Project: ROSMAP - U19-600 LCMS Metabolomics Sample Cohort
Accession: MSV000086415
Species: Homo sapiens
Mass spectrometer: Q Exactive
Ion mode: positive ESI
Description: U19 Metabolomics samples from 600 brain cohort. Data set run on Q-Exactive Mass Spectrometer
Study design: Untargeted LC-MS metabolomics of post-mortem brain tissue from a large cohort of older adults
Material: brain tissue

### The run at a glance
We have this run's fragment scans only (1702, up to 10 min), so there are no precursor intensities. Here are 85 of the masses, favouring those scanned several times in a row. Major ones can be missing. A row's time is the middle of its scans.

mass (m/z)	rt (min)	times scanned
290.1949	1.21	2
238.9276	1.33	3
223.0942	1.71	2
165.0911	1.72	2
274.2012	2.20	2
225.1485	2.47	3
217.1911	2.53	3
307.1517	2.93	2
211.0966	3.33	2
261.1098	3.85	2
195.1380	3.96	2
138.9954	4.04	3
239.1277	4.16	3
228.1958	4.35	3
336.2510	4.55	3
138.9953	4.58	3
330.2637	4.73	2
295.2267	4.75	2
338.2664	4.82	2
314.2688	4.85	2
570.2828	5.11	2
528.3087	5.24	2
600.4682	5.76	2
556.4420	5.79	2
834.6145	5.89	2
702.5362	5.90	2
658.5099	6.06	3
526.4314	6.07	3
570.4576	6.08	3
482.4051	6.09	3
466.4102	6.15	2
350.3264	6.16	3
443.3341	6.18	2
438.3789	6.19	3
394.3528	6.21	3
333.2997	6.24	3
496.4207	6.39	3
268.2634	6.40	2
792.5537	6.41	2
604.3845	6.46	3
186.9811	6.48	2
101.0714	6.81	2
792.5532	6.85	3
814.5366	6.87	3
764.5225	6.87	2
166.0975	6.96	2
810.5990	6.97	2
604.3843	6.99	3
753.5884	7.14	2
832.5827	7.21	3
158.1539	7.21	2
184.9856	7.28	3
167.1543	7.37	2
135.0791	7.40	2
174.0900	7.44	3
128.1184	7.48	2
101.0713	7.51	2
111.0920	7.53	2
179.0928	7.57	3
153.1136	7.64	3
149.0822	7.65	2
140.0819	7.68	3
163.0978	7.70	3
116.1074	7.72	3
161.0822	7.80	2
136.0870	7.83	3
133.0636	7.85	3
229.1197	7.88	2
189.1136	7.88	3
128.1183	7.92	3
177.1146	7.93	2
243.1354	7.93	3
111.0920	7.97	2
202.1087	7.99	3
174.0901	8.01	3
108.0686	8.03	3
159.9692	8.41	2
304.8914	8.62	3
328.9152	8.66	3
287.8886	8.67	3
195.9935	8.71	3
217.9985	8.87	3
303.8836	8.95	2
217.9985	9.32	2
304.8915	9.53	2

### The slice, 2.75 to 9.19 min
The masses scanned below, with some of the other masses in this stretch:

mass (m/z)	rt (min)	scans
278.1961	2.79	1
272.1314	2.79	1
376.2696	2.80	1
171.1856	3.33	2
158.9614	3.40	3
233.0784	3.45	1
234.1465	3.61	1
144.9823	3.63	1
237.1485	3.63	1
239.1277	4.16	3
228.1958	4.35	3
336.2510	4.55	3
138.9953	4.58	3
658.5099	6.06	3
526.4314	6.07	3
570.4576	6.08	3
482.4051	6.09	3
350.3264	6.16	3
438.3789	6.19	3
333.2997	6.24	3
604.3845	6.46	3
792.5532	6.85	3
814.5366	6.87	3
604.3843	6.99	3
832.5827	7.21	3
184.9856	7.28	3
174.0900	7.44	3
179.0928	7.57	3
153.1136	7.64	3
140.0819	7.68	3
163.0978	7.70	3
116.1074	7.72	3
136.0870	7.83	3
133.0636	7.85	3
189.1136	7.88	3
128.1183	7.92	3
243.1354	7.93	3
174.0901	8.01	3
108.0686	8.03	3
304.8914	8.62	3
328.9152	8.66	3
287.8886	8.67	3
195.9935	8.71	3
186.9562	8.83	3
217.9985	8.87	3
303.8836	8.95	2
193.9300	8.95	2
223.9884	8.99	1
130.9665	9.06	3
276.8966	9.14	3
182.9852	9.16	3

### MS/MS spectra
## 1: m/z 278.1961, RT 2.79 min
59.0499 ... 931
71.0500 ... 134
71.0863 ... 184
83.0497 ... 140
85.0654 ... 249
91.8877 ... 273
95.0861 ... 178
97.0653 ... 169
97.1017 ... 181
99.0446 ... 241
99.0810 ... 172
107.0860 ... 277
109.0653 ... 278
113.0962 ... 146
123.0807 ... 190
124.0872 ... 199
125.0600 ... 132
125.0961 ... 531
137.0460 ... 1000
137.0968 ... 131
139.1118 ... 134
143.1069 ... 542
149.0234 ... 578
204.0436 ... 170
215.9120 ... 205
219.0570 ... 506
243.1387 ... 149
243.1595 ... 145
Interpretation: Ion C13H28NO5+, likely [M+NH4]+ of C13H24O5; structure open. (p = 0.82).
Annotated peaks: 59.0499 C3H7O+; 71.0500 C4H7O+; 71.0863 C5H11+; 83.0497 C5H7O+; 85.0654 C5H9O+; 95.0861 C7H11+; 97.0653 C6H9O+; 97.1017 C7H13+; 99.0446 C5H7O2+; 99.0810 C6H11O+; 107.0860 C8H11+; 109.0653 C7H9O+; 113.0962 C7H13O+; 123.0807 C8H11O+; 125.0600 C7H9O2+; 125.0961 C8H13O+; 137.0968 C9H13O+; 139.1118 C9H15O+; 143.1069 C8H15O2+; 243.1595 C13H23O4+ (H2O + NH3 lost)

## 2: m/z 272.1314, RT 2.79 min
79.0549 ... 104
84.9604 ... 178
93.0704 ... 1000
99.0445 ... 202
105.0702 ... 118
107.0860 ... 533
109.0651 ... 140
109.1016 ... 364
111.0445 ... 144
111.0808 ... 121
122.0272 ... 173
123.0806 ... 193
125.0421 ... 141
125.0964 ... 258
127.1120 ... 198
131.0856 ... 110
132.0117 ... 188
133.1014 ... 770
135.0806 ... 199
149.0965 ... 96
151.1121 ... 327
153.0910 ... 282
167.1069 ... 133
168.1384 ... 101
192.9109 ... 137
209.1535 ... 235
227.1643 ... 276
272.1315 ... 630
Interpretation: Ion C13H22NO3S+, likely [M+H]+ of C13H21NO3S; structure open. (p = 0.73).
Annotated peaks: 79.0549 C6H7+; 93.0704 C7H9+; 99.0445 C5H7O2+; 105.0702 C8H9+; 107.0860 C8H11+; 109.0651 C7H9O+; 109.1016 C8H13+; 111.0445 C6H7O2+; 111.0808 C7H11O+; 122.0272 C3H8NO2S+; 123.0806 C8H11O+; 125.0421 C7H9S+; 125.0964 C8H13O+; 127.1120 C8H15O+; 131.0856 C10H11+; 132.0117 C4H6NO2S+; 133.1014 C10H13+; 135.0806 C9H11O+; 149.0965 C10H13O+; 151.1121 C10H15O+; 153.0910 C9H13O2+; 167.1069 C10H15O2+; 168.1384 C10H18NO+; 209.1535 C13H21O2+ (HNOS lost); 272.1315 C13H22NO3S+ (precursor)

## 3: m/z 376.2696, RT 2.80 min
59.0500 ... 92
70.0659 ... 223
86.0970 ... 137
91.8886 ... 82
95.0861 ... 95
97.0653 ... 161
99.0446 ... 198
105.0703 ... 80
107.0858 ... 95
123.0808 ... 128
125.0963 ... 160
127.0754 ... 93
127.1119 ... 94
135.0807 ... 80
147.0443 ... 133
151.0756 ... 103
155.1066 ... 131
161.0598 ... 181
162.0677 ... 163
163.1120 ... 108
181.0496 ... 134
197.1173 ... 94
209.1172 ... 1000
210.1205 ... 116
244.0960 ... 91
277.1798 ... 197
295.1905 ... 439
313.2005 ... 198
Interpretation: Best ion formula, uncertain: C19H38NO6+. This spectrum alone may not be enough to confirm it. (p = 0.65).
Annotated peaks: 59.0500 C3H7O+; 95.0861 C7H11+; 97.0653 C6H9O+; 99.0446 C5H7O2+; 105.0703 C8H9+; 107.0858 C8H11+; 123.0808 C8H11O+; 125.0963 C8H13O+; 127.0754 C7H11O2+; 127.1119 C8H15O+; 135.0807 C9H11O+; 147.0443 C9H7O2+; 151.0756 C9H11O2+; 155.1066 C9H15O2+; 161.0598 C10H9O2+; 162.0677 C10H10O2+•; 163.1120 C11H15O+; 181.0496 C9H9O4+; 197.1173 C11H17O3+; 277.1798 C17H25O3+; 295.1905 C17H27O4+

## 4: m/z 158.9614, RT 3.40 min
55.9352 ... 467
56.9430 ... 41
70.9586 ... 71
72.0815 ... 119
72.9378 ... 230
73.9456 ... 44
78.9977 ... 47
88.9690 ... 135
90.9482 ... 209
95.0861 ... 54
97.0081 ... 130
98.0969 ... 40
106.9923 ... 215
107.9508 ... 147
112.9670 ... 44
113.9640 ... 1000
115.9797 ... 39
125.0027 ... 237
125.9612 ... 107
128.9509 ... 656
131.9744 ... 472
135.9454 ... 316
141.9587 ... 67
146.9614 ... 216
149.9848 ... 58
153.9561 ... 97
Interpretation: Reads as salt cluster ion. (p = 0.80)

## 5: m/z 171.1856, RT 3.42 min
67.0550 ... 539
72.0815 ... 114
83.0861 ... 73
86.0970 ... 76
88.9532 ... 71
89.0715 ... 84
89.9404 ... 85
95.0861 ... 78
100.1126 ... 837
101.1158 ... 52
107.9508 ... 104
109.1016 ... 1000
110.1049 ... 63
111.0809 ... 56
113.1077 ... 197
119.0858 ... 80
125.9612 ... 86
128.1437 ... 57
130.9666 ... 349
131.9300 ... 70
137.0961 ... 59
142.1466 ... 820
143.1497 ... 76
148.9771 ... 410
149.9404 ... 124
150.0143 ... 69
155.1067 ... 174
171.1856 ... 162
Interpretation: Ion C10H23N2+, likely [M+H]+ of C10H22N2; structure open. (p = 0.84).
Annotated peaks: 67.0550 C5H7+; 72.0815 C4H10N+ (C6H13N lost); 83.0861 C6H11+ (C4H12N2 lost); 86.0970 C5H12N+ (C5H11N lost); 100.1126 C6H14N+ (C4H9N lost); 113.1077 C6H13N2+ (C4H10 lost); 128.1437 C8H18N+ (C2H5N lost); 171.1856 C10H23N2+ (precursor)

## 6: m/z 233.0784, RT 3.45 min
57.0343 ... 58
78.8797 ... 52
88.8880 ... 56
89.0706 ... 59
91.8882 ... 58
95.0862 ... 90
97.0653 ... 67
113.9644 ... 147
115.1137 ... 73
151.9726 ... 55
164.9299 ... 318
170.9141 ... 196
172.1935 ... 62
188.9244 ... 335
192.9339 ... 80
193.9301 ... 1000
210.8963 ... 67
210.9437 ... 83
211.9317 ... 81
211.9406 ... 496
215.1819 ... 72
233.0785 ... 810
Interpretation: The ion is C11H14NaO4+. A better scan would help confirm this. Some main peaks are unassigned, so the spectrum may be mixed.

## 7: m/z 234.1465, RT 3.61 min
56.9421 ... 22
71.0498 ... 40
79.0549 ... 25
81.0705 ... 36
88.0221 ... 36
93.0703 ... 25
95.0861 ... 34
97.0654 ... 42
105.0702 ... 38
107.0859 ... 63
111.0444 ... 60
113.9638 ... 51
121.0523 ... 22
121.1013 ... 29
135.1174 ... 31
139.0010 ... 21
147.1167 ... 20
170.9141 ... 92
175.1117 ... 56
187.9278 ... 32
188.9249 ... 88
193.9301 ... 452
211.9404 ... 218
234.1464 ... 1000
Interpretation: Reads as inorganic or metal-containing ion. A better scan would help confirm this. (p = 0.78)

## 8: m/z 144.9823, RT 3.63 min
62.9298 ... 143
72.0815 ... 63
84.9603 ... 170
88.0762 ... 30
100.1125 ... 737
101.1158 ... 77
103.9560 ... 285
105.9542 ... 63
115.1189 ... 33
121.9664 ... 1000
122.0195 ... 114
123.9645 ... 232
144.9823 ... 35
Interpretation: Reads as inorganic or metal-containing ion. (p = 0.80)

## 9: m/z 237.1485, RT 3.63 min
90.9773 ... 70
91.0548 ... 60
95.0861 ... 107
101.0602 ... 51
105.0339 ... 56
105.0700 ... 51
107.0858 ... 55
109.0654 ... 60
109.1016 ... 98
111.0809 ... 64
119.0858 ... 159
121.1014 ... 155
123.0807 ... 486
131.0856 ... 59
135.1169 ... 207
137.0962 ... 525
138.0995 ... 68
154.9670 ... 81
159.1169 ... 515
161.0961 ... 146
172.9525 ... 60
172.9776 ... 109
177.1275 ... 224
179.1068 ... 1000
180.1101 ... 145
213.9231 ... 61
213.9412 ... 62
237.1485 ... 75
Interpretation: Ion C14H21O3+, likely [M+H]+ of C14H20O3; structure open. (p = 0.77).
Structure candidates for C14H20O3 [M+H]+, most likely first: CC(=O)C=C(C)C12OOC(C=C1C)CC2(C)C, p=0.47; CC(=O)C=C(C)C12OC1(C)C1OC1CC2(C)C, p=0.12; 4-[5-(4-oxopentan-2-yl)furan-2-yl]pentan-2-one, CC(=O)CC(C)c1ccc(C(C)CC(C)=O)o1, p=0.10; something else, p=0.31
Annotated peaks: 91.0548 C7H7+; 95.0861 C7H11+; 101.0602 C5H9O2+; 105.0339 C7H5O+; 105.0700 C8H9+; 107.0858 C8H11+; 109.0654 C7H9O+; 109.1016 C8H13+; 111.0809 C7H11O+; 119.0858 C9H11+; 121.1014 C9H13+; 123.0807 C8H11O+; 131.0856 C10H11+; 135.1169 C10H15+; 137.0962 C9H13O+; 159.1169 C12H15+ (C2H6O3 lost); 161.0961 C11H13O+ (C3H8O2 lost); 177.1275 C12H17O+ (C2H4O2 lost); 179.1068 C11H15O2+ (C3H6O lost); 237.1485 C14H21O3+ (precursor)

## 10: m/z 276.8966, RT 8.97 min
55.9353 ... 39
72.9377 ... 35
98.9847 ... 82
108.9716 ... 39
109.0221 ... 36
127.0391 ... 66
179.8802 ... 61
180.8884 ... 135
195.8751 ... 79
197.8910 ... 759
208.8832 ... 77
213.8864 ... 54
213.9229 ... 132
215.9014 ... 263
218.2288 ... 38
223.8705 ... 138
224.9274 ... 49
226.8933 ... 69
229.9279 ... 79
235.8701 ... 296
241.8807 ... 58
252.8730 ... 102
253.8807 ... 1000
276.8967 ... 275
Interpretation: Reads as inorganic or metal-containing ion. (p = 0.80)

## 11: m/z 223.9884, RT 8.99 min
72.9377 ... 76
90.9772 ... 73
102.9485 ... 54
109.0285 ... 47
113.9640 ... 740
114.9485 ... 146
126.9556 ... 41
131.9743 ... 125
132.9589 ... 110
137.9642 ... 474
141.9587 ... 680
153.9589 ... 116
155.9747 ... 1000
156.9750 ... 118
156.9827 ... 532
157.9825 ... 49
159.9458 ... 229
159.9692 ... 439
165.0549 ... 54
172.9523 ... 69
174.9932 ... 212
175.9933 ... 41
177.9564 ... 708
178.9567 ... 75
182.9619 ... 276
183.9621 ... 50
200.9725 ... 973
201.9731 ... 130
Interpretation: Reads as inorganic or metal-containing ion. (p = 0.80)

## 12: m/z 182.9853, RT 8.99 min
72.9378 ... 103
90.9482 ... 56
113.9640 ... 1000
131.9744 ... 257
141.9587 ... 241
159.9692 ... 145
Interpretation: Reads as inorganic or metal-containing ion. (p = 0.80)

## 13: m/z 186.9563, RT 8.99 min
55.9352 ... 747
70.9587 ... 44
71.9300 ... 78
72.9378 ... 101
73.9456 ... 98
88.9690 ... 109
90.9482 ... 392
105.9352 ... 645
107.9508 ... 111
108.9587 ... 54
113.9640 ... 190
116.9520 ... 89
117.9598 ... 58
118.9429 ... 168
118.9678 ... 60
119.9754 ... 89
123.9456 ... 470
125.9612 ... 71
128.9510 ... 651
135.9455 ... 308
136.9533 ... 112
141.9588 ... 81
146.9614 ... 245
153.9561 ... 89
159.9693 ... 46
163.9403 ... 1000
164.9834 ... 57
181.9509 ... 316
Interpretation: Reads as inorganic or metal-containing ion. (p = 0.80)

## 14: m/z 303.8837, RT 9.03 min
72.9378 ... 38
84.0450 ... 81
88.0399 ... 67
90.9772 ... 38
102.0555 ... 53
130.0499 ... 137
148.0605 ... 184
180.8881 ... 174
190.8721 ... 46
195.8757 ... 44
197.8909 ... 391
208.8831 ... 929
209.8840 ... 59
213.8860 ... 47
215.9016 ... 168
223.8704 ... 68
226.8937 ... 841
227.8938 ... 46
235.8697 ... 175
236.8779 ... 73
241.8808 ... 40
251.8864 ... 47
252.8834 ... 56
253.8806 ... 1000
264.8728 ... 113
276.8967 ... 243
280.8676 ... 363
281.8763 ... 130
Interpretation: Reads as inorganic or metal-containing ion. (p = 0.80)

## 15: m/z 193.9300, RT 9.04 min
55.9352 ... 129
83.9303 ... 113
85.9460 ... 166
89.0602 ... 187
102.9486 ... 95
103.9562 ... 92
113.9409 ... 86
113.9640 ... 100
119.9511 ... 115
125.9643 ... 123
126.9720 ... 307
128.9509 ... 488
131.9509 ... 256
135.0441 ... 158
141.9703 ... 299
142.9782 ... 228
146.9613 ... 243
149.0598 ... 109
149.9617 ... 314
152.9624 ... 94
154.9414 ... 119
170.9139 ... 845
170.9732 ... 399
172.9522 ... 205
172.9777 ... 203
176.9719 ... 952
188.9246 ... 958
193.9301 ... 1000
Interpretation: Reads as inorganic or metal-containing ion. (p = 0.80)

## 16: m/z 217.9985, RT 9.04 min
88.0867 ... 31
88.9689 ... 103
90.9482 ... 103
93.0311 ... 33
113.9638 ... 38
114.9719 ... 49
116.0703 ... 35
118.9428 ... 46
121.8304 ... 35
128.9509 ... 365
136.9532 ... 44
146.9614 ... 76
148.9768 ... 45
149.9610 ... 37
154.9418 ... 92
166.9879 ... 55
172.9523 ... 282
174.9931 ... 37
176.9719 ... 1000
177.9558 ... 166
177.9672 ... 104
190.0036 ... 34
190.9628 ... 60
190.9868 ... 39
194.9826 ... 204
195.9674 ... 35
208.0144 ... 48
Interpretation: Reads as inorganic or metal-containing ion. (p = 0.80)

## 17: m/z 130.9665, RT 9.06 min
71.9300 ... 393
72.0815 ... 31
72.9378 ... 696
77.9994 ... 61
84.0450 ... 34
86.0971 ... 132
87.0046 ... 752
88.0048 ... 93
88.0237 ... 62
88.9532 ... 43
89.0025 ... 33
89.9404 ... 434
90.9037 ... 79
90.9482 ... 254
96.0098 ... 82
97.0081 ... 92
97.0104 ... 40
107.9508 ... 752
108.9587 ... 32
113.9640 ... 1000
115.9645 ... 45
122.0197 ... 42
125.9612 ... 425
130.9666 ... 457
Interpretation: Reads as iron adduct ion (FeC2H5NO2+). (p = 0.97)

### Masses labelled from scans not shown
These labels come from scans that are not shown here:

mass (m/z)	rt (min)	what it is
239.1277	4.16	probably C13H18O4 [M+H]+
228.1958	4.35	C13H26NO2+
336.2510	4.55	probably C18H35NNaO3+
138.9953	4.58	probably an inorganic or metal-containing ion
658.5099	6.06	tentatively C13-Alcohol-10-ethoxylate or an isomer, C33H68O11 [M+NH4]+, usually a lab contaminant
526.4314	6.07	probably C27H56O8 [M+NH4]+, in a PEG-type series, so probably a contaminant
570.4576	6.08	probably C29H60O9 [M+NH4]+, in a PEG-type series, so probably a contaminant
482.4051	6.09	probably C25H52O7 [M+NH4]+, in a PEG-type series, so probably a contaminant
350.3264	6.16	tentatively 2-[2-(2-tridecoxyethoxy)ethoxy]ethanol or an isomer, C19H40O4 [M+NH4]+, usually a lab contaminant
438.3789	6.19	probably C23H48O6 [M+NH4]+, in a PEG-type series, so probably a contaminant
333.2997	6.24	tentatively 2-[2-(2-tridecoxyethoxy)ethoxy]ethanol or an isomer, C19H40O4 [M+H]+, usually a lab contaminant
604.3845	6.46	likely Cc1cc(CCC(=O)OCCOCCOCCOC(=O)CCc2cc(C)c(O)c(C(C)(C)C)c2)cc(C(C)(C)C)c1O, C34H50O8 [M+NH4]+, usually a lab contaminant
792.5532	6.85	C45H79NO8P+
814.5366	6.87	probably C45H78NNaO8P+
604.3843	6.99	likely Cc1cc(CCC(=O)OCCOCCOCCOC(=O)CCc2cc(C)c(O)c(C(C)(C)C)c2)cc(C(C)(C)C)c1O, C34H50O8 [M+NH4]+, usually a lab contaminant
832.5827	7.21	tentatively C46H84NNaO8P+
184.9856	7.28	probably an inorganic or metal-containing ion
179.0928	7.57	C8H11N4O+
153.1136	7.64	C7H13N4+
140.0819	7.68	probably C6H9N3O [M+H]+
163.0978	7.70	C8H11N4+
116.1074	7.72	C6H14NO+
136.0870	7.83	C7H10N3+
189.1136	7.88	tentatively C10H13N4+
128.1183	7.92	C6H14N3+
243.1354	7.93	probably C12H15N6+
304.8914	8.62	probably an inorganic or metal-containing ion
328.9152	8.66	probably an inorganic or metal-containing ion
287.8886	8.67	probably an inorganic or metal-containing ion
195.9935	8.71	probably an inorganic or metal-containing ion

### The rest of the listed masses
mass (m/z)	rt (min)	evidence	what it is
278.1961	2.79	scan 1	probably C13H24O5 [M+NH4]+
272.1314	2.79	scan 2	probably C13H21NO3S [M+H]+
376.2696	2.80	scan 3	tentatively C19H38NO6+
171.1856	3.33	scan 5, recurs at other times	probably C10H22N2 [M+H]+ (perhaps background, or a peak's tail)
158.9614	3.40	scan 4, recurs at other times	probably a salt cluster ion (perhaps background, or a peak's tail)
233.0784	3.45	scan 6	probably C11H14NaO4+ (the spectrum may be mixed)
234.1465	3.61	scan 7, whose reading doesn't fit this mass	unassigned
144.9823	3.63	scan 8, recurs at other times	probably an inorganic or metal-containing ion (perhaps background, or a peak's tail)
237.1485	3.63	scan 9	probably C14H20O3 [M+H]+
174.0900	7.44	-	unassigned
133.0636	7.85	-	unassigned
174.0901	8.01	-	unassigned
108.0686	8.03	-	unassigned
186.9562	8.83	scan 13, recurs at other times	probably an inorganic or metal-containing ion (perhaps background, or a peak's tail)
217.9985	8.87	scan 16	probably an inorganic or metal-containing ion
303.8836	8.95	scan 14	probably an inorganic or metal-containing ion
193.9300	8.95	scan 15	probably an inorganic or metal-containing ion
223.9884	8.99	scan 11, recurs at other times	probably an inorganic or metal-containing ion (perhaps background, or a peak's tail)
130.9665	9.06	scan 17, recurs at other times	probably an iron adduct ion (perhaps background, or a peak's tail)
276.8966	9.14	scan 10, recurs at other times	probably an inorganic or metal-containing ion (perhaps background, or a peak's tail)
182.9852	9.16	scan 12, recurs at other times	probably an inorganic or metal-containing ion (perhaps background, or a peak's tail)